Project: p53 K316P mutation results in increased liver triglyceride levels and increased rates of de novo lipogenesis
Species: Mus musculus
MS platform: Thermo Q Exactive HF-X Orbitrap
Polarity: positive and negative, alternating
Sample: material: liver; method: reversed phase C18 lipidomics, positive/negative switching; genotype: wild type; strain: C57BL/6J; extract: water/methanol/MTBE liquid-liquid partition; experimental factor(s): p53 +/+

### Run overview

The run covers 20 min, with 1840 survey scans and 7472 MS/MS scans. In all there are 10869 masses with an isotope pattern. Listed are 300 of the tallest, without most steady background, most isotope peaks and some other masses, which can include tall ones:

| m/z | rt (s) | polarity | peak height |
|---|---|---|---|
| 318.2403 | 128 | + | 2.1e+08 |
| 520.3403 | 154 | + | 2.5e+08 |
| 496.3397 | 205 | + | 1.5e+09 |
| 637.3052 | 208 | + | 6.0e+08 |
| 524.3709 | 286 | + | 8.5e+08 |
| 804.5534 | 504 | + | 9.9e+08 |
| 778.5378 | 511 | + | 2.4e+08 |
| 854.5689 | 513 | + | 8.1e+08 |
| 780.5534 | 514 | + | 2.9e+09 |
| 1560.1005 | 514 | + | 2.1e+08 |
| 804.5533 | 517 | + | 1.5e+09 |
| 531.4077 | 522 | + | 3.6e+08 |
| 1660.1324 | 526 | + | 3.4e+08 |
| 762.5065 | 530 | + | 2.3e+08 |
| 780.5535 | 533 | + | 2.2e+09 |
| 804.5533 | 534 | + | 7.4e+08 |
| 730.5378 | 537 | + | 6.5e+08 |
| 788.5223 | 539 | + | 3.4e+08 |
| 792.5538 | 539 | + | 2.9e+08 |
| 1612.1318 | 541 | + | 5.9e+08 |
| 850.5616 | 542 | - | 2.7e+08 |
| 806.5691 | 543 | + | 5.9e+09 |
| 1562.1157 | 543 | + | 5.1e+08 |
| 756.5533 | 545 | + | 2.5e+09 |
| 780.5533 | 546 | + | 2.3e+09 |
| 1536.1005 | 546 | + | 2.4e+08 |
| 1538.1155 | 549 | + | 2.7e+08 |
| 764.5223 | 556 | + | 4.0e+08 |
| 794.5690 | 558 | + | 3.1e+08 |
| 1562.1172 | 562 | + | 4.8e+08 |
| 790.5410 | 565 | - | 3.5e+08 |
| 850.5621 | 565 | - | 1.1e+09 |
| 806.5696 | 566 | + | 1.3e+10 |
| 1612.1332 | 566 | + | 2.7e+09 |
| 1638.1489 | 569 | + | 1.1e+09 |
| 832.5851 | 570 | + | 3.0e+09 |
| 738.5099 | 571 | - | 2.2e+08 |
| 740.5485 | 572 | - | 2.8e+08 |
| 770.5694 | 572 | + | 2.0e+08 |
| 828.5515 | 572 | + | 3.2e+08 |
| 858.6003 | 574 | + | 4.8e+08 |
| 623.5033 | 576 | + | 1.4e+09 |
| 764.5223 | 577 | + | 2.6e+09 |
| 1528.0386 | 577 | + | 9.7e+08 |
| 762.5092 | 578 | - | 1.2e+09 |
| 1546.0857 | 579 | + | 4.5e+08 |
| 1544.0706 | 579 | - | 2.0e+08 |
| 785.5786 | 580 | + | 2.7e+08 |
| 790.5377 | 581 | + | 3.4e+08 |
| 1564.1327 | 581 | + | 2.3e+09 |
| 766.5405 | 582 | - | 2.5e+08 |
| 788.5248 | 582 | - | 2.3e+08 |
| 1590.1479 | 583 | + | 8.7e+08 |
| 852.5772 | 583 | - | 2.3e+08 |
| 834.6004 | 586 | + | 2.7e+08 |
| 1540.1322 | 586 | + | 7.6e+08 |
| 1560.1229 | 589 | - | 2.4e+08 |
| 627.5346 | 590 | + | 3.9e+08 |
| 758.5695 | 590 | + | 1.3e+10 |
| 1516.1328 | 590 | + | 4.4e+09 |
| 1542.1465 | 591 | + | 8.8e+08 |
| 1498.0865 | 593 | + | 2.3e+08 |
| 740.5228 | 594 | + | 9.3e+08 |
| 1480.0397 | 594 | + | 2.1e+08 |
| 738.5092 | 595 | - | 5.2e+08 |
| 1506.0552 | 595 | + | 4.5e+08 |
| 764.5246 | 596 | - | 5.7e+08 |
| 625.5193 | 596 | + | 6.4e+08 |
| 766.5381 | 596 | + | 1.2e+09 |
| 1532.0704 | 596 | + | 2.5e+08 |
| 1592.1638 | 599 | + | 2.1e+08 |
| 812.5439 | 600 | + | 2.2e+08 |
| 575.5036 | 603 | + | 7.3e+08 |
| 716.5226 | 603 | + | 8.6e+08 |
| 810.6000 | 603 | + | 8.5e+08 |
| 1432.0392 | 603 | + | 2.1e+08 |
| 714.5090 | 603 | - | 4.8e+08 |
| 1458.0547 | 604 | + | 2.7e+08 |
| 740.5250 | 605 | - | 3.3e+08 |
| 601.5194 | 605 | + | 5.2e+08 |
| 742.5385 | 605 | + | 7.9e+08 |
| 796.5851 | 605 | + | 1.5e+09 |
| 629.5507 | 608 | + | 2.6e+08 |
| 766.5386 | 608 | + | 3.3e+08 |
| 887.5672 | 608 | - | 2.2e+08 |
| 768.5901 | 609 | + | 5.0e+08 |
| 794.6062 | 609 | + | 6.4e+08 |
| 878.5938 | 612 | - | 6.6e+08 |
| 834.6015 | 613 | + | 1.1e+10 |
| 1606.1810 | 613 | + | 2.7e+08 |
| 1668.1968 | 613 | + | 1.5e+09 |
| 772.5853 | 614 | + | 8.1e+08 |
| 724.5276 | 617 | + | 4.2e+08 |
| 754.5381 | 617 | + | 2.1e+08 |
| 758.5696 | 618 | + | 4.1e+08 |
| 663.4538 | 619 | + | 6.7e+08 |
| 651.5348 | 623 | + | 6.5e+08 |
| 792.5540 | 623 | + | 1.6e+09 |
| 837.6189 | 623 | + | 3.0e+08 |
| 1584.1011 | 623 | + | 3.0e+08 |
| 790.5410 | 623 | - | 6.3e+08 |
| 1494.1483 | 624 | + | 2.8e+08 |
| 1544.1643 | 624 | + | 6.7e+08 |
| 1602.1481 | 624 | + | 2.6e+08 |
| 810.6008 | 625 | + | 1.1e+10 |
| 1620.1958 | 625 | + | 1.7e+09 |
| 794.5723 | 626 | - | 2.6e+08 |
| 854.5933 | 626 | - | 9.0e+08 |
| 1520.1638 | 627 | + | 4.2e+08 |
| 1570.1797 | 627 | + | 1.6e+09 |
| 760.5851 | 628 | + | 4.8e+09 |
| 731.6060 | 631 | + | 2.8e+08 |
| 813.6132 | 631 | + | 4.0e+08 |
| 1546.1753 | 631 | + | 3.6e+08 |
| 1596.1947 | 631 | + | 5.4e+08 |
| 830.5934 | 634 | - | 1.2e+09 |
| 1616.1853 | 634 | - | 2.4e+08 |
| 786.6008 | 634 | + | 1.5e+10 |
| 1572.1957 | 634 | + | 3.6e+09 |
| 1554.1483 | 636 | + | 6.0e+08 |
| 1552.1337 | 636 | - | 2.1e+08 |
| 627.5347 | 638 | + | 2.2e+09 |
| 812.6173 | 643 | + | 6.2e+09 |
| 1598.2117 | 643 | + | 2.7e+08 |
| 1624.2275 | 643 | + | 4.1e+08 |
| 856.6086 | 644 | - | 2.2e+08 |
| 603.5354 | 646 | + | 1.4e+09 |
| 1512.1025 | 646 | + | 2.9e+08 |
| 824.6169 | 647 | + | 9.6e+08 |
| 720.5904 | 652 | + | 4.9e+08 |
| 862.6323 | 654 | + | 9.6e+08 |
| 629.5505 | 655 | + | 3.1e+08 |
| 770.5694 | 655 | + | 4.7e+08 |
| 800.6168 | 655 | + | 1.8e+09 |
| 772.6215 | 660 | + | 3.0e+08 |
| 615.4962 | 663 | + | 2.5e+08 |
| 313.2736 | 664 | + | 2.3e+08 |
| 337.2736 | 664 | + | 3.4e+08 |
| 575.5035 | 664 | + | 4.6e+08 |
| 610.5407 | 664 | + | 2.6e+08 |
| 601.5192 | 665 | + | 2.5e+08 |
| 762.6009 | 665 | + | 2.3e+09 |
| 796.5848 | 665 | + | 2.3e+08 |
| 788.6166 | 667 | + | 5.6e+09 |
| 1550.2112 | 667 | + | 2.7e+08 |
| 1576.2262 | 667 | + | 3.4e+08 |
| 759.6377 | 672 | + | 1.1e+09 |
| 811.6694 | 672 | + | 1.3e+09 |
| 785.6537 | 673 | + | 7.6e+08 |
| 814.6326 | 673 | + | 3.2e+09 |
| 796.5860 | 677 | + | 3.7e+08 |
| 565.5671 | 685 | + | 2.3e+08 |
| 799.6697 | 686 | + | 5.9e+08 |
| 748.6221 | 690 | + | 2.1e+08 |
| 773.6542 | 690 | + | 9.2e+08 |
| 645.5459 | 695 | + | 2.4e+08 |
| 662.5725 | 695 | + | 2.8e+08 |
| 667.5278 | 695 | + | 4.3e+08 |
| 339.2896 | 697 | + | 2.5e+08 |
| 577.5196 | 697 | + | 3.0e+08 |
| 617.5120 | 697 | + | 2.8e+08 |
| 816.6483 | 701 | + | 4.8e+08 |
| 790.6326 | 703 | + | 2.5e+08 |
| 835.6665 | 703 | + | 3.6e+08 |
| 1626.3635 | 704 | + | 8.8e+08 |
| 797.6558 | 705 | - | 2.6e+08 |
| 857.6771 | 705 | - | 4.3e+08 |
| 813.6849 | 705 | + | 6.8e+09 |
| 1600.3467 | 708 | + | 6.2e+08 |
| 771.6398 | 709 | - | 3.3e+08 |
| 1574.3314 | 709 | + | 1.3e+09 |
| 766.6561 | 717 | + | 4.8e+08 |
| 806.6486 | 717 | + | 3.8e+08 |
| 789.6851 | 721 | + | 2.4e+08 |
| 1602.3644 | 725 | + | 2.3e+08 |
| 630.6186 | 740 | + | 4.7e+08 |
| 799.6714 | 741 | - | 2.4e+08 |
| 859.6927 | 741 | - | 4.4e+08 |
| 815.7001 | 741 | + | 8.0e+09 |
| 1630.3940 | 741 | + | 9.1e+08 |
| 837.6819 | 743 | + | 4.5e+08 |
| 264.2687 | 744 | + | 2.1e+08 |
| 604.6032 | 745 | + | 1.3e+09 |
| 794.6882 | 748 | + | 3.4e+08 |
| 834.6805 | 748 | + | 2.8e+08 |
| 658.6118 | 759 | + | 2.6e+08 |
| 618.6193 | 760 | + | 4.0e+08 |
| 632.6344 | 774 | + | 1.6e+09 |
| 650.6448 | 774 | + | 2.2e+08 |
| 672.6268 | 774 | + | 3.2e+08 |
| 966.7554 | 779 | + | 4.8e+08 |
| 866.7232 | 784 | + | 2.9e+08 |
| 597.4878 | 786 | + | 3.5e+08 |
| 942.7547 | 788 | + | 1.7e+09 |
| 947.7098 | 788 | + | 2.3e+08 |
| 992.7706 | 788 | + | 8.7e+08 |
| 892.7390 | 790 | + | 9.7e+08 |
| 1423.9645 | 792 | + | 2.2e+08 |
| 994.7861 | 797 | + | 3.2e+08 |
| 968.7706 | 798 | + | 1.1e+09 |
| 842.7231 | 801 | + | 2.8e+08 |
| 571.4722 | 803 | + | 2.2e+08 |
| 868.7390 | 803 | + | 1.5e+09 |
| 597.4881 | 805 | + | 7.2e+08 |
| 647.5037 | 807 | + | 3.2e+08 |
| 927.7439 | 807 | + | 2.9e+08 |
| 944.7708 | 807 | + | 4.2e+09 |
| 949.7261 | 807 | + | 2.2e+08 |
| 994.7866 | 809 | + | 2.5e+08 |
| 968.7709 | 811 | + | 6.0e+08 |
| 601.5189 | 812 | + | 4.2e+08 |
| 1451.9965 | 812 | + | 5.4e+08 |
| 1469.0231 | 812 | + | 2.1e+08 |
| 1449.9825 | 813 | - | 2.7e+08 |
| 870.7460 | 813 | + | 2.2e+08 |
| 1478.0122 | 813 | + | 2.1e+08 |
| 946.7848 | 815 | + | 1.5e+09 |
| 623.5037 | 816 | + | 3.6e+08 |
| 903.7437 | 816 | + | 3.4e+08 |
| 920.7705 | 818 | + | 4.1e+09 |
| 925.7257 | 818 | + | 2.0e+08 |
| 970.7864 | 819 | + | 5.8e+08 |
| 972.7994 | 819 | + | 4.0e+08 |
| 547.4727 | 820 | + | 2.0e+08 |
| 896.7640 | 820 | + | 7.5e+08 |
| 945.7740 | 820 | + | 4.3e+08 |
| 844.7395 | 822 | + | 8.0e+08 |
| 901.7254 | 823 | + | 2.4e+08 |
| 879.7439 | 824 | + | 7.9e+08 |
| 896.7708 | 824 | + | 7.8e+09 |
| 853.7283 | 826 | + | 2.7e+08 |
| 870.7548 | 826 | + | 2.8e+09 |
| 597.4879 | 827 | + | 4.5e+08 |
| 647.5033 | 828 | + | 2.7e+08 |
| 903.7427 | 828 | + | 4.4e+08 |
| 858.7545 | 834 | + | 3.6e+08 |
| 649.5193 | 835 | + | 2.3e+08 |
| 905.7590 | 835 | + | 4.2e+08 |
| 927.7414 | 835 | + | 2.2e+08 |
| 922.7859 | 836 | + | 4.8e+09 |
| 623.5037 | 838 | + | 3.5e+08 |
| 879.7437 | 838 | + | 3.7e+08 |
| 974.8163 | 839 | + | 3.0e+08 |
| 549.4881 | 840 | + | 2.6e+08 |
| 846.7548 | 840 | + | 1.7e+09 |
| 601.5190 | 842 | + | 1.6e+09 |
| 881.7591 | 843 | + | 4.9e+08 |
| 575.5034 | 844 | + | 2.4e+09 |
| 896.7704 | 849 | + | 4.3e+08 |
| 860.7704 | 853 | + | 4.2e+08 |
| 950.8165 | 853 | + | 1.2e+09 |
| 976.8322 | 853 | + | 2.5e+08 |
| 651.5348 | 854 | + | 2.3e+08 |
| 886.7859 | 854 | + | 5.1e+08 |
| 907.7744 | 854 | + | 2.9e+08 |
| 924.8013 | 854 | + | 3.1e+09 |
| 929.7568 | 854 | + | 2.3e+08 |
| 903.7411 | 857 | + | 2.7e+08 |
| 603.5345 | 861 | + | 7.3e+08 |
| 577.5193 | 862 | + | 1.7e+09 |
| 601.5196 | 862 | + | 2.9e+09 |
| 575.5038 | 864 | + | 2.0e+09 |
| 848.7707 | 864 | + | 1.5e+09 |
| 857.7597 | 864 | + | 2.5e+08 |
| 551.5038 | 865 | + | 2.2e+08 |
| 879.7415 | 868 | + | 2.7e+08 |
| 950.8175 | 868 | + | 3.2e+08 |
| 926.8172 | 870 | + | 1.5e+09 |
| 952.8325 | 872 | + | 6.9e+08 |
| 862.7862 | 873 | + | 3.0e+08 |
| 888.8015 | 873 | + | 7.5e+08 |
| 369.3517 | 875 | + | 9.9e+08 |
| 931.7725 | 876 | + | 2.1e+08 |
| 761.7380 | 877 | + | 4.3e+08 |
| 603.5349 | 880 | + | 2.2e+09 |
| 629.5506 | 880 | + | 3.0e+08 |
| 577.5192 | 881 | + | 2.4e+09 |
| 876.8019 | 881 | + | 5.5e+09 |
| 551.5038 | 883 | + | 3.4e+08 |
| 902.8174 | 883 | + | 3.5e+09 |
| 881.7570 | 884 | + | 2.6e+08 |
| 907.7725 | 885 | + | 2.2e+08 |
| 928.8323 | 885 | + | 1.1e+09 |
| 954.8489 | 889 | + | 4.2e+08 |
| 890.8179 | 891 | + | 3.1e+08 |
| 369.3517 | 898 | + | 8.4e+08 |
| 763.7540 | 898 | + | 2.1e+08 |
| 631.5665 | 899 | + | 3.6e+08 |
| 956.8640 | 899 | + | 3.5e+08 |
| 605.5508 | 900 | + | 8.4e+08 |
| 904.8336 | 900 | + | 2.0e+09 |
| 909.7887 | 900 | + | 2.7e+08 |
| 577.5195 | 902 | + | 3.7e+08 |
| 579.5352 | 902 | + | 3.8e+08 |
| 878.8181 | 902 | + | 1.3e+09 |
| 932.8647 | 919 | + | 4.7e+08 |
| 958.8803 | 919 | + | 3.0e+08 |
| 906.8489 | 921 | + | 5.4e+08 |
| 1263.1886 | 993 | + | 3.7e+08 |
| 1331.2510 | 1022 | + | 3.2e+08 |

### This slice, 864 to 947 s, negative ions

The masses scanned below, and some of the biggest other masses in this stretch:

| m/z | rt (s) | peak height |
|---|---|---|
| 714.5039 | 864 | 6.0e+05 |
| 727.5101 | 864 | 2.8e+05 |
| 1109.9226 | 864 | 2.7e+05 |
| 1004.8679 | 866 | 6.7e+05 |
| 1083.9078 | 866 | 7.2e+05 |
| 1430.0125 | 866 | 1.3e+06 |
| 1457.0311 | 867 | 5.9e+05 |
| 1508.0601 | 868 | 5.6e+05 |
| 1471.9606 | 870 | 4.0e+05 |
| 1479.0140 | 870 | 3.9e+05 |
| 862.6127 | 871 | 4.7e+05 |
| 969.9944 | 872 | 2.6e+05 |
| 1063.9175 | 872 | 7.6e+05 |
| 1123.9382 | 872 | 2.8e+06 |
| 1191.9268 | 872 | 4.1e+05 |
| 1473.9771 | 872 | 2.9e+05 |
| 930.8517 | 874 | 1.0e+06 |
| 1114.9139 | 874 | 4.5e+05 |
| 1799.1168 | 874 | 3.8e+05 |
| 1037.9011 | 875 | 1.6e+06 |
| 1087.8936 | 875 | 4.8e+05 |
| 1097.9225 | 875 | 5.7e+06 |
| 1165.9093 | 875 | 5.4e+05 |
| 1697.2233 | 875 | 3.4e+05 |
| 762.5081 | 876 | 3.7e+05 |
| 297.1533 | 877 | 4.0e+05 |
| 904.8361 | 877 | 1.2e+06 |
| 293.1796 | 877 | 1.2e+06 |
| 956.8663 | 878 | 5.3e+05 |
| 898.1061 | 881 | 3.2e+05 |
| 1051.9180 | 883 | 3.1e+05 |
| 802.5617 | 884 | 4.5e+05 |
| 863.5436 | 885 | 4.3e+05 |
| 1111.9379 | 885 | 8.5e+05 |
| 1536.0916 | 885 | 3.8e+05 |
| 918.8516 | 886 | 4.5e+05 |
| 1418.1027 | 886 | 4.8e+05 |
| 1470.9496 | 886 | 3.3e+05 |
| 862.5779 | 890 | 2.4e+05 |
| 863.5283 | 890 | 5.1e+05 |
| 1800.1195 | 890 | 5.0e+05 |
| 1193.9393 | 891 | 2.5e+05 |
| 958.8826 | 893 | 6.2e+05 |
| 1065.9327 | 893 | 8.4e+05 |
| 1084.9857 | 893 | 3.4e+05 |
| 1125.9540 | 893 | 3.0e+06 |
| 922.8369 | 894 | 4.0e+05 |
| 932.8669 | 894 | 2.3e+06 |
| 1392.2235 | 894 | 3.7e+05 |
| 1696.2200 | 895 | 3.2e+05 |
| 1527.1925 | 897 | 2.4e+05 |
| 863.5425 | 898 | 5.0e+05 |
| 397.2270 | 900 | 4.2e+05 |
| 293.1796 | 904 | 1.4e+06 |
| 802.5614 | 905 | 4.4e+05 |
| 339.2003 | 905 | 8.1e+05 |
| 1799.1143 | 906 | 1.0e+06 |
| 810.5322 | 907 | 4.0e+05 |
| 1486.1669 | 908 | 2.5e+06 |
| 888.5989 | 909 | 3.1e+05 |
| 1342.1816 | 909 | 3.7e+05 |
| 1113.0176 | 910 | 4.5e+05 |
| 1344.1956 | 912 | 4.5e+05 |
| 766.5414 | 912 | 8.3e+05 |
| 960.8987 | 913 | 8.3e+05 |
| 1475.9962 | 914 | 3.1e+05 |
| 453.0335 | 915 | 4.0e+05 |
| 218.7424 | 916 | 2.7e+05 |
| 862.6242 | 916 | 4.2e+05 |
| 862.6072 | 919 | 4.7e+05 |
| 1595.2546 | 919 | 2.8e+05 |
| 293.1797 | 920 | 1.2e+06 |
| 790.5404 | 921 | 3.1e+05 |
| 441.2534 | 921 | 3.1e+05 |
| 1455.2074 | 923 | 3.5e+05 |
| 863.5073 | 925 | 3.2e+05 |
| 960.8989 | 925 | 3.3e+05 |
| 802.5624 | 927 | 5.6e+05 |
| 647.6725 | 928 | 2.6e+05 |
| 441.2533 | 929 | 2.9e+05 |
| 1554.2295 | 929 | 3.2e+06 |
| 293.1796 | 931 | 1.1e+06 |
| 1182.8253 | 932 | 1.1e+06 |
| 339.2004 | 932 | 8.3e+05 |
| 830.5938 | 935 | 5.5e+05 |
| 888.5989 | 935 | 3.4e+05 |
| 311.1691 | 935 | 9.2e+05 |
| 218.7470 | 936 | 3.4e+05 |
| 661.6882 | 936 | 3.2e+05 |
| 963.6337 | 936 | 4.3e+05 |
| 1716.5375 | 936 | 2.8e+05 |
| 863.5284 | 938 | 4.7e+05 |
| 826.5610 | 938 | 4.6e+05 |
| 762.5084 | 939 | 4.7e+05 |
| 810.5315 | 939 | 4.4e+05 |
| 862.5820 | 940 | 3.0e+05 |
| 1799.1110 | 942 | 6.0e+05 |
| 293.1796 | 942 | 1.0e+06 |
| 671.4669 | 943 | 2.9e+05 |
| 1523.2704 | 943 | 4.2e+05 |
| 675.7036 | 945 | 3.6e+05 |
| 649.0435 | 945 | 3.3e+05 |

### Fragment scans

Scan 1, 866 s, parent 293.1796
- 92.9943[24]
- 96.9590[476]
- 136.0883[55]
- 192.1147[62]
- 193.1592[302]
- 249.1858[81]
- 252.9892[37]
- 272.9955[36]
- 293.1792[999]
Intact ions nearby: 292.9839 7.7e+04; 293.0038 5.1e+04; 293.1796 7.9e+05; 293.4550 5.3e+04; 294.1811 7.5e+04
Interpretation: Ion C14H29O4S-, likely [M-H]- of C14H30O4S; structure open.

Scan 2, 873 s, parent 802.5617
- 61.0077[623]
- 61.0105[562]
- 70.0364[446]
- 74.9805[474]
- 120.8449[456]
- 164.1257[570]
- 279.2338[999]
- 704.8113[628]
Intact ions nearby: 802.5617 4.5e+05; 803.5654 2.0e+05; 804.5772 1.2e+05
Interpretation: Tentatively the lipid PC 34:2 (C42H80NO8P, [M+HCOO]-). Some main peaks are unassigned, so the spectrum may be mixed.

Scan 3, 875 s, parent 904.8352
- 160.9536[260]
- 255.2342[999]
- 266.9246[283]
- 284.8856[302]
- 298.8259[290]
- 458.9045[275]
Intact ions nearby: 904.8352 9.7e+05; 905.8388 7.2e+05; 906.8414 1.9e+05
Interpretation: Best ion formula, uncertain: C57H110NO6-. Some main peaks are unassigned, so the spectrum may be mixed.

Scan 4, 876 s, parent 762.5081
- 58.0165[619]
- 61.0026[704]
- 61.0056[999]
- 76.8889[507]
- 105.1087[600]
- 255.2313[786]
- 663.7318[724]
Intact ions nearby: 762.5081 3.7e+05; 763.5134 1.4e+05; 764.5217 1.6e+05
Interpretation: Best ion formula, uncertain: C43H73NO8P-. Some main peaks are unassigned, so the spectrum may be mixed.

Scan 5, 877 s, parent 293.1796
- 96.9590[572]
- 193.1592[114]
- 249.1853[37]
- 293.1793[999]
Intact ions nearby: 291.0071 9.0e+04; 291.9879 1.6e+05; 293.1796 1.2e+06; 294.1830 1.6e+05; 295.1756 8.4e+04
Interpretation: Ion C14H29O4S-, likely [M-H]- of C14H30O4S; structure open.

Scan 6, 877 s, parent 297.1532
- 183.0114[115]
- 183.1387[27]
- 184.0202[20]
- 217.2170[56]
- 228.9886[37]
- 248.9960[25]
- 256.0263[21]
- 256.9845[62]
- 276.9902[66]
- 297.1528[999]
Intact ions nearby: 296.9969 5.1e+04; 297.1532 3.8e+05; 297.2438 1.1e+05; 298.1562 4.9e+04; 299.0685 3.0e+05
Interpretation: Ion C16H25O3S-, likely [M-H]- of C16H26O3S; structure open.

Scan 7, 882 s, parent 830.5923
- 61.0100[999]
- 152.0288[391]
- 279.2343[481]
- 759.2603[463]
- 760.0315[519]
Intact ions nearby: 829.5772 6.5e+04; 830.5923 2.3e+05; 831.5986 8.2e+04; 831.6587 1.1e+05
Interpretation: Best ion formula, uncertain: C45H85NO10P-.

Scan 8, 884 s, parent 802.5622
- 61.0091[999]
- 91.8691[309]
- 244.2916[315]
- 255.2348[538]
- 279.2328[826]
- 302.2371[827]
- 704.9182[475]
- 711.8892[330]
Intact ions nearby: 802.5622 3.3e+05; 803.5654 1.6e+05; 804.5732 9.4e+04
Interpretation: Ion formula C43H81NO10P-; adduct and structure open. A better scan would help confirm this.

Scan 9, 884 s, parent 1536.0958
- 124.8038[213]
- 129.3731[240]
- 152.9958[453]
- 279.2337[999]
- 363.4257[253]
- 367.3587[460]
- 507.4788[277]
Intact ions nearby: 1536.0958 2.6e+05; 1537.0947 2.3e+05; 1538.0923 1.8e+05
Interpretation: Tentatively the lipid CL 78:6 (C87H158O17P2, [M-H]-). A better scan would help confirm this. Confidence 0.70.
Peak formulas, by exact mass: 507.4788 = C33H63O3-; 367.3587 = C24H47O2-; 279.2337 = C18H31O2-; 152.9958 = C3H6O5P-

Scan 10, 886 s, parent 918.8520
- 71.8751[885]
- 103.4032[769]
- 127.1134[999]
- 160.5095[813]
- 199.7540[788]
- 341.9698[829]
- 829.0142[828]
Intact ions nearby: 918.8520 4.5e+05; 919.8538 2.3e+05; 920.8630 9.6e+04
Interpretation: Best ion formula, uncertain: C58H112NO6-. A better scan would help confirm this. Some main peaks are unassigned, so the spectrum may be mixed.

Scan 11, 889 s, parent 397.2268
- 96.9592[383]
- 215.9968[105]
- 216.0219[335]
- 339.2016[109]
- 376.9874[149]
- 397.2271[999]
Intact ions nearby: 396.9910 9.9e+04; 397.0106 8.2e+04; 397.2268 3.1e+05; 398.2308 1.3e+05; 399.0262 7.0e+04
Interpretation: Best ion formula, uncertain: C18H37O7S-. This ion alone may not settle the call.

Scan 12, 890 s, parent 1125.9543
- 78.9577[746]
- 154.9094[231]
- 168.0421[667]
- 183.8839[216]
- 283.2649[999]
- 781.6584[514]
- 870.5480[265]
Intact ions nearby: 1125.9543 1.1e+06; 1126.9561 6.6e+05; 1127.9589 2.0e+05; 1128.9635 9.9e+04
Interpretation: Best ion formula, uncertain: C66H130N2O9P-. A better scan would help confirm this.

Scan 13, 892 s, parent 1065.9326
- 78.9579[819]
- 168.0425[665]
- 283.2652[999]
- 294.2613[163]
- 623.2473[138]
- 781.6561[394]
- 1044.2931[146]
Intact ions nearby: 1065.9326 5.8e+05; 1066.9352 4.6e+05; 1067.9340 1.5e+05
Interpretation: Best ion formula, uncertain: C64H126N2O7P-. This ion alone may not settle the call. Confidence 0.66.
Peak formulas, by exact mass: 283.2652 = C18H35O2-; 168.0425 = C8H8O4-•

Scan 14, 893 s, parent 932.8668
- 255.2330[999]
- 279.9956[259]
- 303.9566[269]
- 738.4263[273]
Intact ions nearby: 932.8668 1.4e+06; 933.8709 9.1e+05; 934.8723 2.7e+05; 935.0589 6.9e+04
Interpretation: Best ion formula, uncertain: C59H114NO6-. Confidence 0.83. Class: Fatty Acyls.
Peak formulas, by exact mass: 255.2330 = C16H31O2-

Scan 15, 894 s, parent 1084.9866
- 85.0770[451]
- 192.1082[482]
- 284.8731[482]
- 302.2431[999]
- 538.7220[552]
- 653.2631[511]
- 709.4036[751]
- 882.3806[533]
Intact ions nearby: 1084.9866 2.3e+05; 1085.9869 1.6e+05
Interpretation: Ion C69H130NO7-, likely [M+CH3COO]- of C67H127NO5; structure open. Some main peaks are unassigned, so the spectrum may be mixed.

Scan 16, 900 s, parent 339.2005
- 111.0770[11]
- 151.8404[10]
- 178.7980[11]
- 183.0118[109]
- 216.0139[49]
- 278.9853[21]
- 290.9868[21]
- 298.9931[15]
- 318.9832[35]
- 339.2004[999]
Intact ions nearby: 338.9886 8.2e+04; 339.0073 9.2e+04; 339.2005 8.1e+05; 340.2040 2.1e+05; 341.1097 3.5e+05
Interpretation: Ion C19H31O3S-, likely [M-H]- of C19H32O3S; structure open.

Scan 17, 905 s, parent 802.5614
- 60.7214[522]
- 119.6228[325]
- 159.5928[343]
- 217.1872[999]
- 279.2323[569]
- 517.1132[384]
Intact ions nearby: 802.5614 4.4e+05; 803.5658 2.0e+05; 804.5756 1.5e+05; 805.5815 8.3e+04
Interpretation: Ion formula C43H81NO10P-; adduct and structure open. Some main peaks are unassigned, so the spectrum may be mixed.

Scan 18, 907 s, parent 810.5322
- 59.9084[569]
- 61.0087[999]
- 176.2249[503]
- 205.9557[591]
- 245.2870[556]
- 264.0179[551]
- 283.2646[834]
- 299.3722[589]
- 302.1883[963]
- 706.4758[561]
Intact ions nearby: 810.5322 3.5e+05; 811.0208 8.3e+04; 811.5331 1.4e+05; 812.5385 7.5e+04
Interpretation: Best ion formula, uncertain: C44H77NO10P-. A better scan would help confirm this.

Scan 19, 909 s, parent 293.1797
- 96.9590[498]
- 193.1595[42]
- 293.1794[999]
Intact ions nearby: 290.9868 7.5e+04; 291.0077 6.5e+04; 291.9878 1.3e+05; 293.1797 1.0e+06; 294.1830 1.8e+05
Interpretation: Ion C14H29O4S-, likely [M-H]- of C14H30O4S; structure open.

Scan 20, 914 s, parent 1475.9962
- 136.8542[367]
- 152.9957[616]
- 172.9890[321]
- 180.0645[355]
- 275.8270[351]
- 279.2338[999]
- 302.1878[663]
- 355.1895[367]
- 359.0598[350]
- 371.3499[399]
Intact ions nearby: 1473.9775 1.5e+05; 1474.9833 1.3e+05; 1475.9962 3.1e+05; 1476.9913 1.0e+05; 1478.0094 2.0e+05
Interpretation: Best ion formula, uncertain: C83H145O17P2-. Confidence 0.59.
Peak formulas, by exact mass: 359.0598 = C7H20O14P-; 355.1895 = C15H32O7P-; 279.2338 = C18H31O2-; 152.9957 = C3H6O5P-

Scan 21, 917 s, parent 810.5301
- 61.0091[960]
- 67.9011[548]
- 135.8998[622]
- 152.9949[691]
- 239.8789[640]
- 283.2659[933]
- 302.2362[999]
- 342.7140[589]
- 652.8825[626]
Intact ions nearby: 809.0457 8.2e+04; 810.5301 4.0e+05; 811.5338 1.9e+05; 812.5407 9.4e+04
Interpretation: Best ion formula, uncertain: C44H77NO10P-.

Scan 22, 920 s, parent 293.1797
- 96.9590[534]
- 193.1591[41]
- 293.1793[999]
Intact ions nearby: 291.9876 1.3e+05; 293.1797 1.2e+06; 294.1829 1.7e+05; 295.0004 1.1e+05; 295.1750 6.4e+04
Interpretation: Ion C14H29O4S-, likely [M-H]- of C14H30O4S; structure open.

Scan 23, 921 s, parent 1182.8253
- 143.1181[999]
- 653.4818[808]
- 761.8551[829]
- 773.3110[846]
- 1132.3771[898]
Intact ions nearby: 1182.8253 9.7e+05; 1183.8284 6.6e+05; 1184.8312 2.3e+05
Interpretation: Best ion formula, uncertain: C62H108N11O11-. This ion alone may not settle the call. Some main peaks are unassigned, so the spectrum may be mixed.

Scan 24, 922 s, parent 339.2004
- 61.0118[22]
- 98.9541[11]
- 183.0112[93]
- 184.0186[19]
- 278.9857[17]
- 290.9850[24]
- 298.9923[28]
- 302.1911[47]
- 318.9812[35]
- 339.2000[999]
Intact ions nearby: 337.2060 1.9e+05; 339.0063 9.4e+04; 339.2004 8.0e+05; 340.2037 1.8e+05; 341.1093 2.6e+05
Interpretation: Ion C19H31O3S-, likely [M-H]- of C19H32O3S; structure open.

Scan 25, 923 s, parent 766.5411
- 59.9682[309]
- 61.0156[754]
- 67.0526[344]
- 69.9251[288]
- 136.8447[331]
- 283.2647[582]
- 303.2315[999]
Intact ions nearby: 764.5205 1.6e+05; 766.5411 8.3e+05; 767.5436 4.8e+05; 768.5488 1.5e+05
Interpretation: Best ion formula, uncertain: C43H77NO8P-.

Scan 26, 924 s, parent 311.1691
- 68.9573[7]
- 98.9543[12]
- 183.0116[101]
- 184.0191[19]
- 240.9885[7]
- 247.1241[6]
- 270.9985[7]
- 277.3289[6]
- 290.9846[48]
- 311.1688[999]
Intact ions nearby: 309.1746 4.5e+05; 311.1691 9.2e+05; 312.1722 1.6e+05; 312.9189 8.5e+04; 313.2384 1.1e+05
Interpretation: Ion formula C17H27O3S-; adduct and structure open.

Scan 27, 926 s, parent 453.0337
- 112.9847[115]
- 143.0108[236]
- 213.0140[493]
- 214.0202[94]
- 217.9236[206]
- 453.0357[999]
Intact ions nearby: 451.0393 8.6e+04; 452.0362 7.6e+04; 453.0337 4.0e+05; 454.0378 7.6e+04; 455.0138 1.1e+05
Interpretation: Formula candidates: C20H13N4O5S2- 0.45. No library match.

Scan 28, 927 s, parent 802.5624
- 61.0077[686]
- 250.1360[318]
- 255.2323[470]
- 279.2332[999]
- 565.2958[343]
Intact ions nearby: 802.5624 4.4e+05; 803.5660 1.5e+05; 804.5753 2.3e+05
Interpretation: Probably PC 34:2, C42H80NO8P, as [M+HCOO]-. Confidence 0.80.
Peak formulas, by exact mass: 279.2332 = C18H31O2-

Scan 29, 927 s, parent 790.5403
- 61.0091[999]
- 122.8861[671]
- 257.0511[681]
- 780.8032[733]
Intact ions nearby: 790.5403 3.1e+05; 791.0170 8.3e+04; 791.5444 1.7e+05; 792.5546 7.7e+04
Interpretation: Best ion formula, uncertain: C45H77NO8P-.

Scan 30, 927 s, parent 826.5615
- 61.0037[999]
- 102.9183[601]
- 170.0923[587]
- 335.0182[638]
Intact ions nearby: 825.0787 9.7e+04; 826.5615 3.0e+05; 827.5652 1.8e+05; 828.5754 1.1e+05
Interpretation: Best ion formula, uncertain: C45H81NO10P-. Some main peaks are unassigned, so the spectrum may be mixed.

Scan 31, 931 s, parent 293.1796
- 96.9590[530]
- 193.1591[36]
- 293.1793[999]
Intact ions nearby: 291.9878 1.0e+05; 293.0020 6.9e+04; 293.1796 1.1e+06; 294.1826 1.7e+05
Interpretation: Ion C14H29O4S-, likely [M-H]- of C14H30O4S; structure open.

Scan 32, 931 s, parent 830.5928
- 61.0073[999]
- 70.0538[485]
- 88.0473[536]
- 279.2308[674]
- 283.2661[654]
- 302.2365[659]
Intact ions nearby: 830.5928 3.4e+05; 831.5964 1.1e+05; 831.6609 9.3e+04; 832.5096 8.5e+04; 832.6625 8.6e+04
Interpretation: Best ion formula, uncertain: C45H85NO10P-. A better scan would help confirm this.

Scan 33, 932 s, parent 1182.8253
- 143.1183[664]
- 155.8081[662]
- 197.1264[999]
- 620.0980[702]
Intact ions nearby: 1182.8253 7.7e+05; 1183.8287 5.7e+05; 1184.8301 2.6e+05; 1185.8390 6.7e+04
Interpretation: Best ion formula, uncertain: C62H108N11O11-. This ion alone may not settle the call. Confidence 0.57.
Peak formulas, by exact mass: 197.1264 = C5H17N4O4-

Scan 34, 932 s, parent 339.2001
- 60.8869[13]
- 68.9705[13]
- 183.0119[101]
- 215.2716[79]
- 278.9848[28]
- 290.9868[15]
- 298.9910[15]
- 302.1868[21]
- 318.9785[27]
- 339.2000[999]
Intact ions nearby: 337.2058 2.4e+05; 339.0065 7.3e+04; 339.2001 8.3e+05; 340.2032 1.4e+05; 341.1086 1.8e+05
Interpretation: Ion C19H31O3S-, likely [M-H]- of C19H32O3S; structure open.

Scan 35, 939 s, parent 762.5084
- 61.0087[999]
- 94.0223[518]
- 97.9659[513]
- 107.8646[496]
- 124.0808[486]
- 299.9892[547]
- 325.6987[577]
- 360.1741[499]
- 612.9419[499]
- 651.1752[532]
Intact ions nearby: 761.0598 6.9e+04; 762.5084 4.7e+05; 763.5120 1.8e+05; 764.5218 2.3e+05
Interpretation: Best ion formula, uncertain: C43H73NO8P-. A better scan would help confirm this. Some main peaks are unassigned, so the spectrum may be mixed.

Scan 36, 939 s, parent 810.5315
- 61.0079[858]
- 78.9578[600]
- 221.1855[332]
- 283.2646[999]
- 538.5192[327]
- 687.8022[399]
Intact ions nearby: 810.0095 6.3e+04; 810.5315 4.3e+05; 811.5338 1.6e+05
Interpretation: Ion formula C44H77NO10P-; adduct and structure open. Confidence 0.97. Class: Glycerophospholipids. A better scan would help confirm this.
Peak formulas, by exact mass: 283.2646 = C18H35O2-

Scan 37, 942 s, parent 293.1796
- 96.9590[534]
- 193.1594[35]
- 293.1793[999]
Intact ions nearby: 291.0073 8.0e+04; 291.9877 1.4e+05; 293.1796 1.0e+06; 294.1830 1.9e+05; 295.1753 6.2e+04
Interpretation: Ion C14H29O4S-, likely [M-H]- of C14H30O4S; structure open.

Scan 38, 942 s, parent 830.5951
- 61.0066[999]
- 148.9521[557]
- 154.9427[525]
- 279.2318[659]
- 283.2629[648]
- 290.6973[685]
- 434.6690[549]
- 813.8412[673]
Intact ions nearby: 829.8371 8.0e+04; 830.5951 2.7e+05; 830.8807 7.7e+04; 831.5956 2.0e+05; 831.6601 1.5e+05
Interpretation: Best ion formula, uncertain: C45H85NO10P-. A better scan would help confirm this. Some main peaks are unassigned, so the spectrum may be mixed.

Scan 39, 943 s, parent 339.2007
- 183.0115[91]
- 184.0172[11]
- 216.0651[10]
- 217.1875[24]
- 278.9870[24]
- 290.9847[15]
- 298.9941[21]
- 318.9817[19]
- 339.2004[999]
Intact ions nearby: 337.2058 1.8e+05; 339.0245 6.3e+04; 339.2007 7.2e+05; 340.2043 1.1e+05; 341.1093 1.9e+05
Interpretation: Ion C19H31O3S-, likely [M-H]- of C19H32O3S; structure open.

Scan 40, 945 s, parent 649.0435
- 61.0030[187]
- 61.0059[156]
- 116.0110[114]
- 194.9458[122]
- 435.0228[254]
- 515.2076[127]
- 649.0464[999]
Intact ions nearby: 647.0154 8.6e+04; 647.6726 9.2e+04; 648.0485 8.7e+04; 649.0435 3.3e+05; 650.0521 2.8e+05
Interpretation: Likely inorganic or metal-containing ion. A better scan would help confirm this. Confidence 0.78.

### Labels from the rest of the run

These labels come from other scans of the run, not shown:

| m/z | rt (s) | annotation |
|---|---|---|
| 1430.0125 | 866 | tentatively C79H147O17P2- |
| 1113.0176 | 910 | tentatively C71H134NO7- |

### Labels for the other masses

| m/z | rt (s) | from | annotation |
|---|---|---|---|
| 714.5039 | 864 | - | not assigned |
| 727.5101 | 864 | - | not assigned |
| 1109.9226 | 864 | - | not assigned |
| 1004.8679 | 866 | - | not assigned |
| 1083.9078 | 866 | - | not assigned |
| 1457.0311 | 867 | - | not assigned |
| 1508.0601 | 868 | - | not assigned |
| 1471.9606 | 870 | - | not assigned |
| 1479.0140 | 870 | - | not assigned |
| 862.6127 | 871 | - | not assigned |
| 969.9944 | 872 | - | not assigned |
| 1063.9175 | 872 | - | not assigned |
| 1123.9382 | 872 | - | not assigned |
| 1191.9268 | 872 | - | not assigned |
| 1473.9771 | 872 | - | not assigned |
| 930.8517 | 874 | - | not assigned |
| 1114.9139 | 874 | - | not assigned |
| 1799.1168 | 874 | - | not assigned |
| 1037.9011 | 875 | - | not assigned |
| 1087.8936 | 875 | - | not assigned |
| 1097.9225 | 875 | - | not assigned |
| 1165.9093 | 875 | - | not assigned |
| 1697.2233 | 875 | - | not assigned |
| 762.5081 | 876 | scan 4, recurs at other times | tentatively C43H73NO8P- (the spectrum may be mixed) (perhaps background, or a peak's tail) |
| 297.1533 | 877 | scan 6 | probably C16H26O3S [M-H]- |
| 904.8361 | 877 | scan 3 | tentatively C57H110NO6- (the spectrum may be mixed) |
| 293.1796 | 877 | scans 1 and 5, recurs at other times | probably C14H30O4S [M-H]- (perhaps background, or a peak's tail) |
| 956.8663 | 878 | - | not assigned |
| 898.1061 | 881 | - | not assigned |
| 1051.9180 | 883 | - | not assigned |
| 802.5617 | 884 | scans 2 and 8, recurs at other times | tentatively PC 34:2, C42H80NO8P [M+HCOO]- (the spectrum may be mixed) (perhaps background, or a peak's tail) |
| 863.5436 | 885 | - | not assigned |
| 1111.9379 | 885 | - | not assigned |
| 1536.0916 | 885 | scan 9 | tentatively CL 78:6, C87H158O17P2 [M-H]- |
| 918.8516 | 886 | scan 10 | tentatively C58H112NO6- (the spectrum may be mixed) |
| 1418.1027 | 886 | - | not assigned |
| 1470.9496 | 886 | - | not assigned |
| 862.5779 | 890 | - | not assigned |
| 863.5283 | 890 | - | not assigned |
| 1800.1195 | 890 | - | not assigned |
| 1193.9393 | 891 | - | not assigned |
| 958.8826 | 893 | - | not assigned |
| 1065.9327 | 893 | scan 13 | tentatively C64H126N2O7P- |
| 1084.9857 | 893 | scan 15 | probably C67H127NO5 [M+CH3COO]- (the spectrum may be mixed) |
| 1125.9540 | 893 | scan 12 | tentatively C66H130N2O9P- |
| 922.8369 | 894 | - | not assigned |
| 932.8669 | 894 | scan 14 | tentatively C59H114NO6- |
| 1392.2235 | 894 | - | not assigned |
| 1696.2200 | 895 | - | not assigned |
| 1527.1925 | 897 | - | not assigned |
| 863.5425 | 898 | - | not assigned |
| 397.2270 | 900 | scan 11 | tentatively C18H37O7S- |
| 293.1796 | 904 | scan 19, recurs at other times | probably C14H30O4S [M-H]- (perhaps background, or a peak's tail) |
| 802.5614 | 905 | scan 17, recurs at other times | probably C43H81NO10P- (the spectrum may be mixed) (perhaps background, or a peak's tail) |
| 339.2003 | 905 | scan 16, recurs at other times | probably C19H32O3S [M-H]- (perhaps background, or a peak's tail) |
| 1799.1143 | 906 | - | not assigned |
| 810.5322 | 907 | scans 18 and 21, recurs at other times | tentatively C44H77NO10P- (perhaps background, or a peak's tail) |
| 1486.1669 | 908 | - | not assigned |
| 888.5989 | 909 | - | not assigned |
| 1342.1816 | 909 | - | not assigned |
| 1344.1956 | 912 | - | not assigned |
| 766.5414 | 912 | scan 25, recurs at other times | tentatively C43H77NO8P- (perhaps background, or a peak's tail) |
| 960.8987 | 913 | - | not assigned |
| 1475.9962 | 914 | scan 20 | tentatively C83H145O17P2- |
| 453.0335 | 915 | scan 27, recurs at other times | not assigned (perhaps background, or a peak's tail) |
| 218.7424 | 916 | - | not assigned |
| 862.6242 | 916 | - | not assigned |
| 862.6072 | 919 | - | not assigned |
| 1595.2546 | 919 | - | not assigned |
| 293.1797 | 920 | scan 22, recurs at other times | probably C14H30O4S [M-H]- (perhaps background, or a peak's tail) |
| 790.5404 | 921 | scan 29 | tentatively C45H77NO8P- |
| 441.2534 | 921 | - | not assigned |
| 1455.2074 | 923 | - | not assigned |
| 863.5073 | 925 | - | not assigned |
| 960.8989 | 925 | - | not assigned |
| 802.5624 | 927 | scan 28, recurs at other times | likely PC 34:2, C42H80NO8P [M+HCOO]- (perhaps background, or a peak's tail) |
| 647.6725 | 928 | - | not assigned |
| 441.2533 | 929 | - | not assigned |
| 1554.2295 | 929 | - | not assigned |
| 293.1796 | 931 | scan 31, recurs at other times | probably C14H30O4S [M-H]- (perhaps background, or a peak's tail) |
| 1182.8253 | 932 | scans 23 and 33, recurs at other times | tentatively C62H108N11O11- (the spectrum may be mixed) (perhaps background, or a peak's tail) |
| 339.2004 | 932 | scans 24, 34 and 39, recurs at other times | probably C19H32O3S [M-H]- (perhaps background, or a peak's tail) |
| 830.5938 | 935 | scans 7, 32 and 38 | tentatively C45H85NO10P- |
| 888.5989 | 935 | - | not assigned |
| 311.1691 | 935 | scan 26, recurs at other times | probably C17H27O3S- (perhaps background, or a peak's tail) |
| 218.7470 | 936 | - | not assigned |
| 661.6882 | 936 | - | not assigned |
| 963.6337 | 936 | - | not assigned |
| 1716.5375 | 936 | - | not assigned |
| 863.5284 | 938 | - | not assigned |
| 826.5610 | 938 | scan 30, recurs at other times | tentatively C45H81NO10P- (the spectrum may be mixed) (perhaps background, or a peak's tail) |
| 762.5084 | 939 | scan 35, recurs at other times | tentatively C43H73NO8P- (the spectrum may be mixed) (perhaps background, or a peak's tail) |
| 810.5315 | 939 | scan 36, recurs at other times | probably C44H77NO10P- (perhaps background, or a peak's tail) |
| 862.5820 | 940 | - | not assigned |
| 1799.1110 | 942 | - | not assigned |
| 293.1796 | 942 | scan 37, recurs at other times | probably C14H30O4S [M-H]- (perhaps background, or a peak's tail) |
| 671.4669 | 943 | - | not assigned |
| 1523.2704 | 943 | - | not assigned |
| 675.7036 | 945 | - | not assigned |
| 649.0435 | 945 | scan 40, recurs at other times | probably an inorganic or metal-containing ion (perhaps background, or a peak's tail) |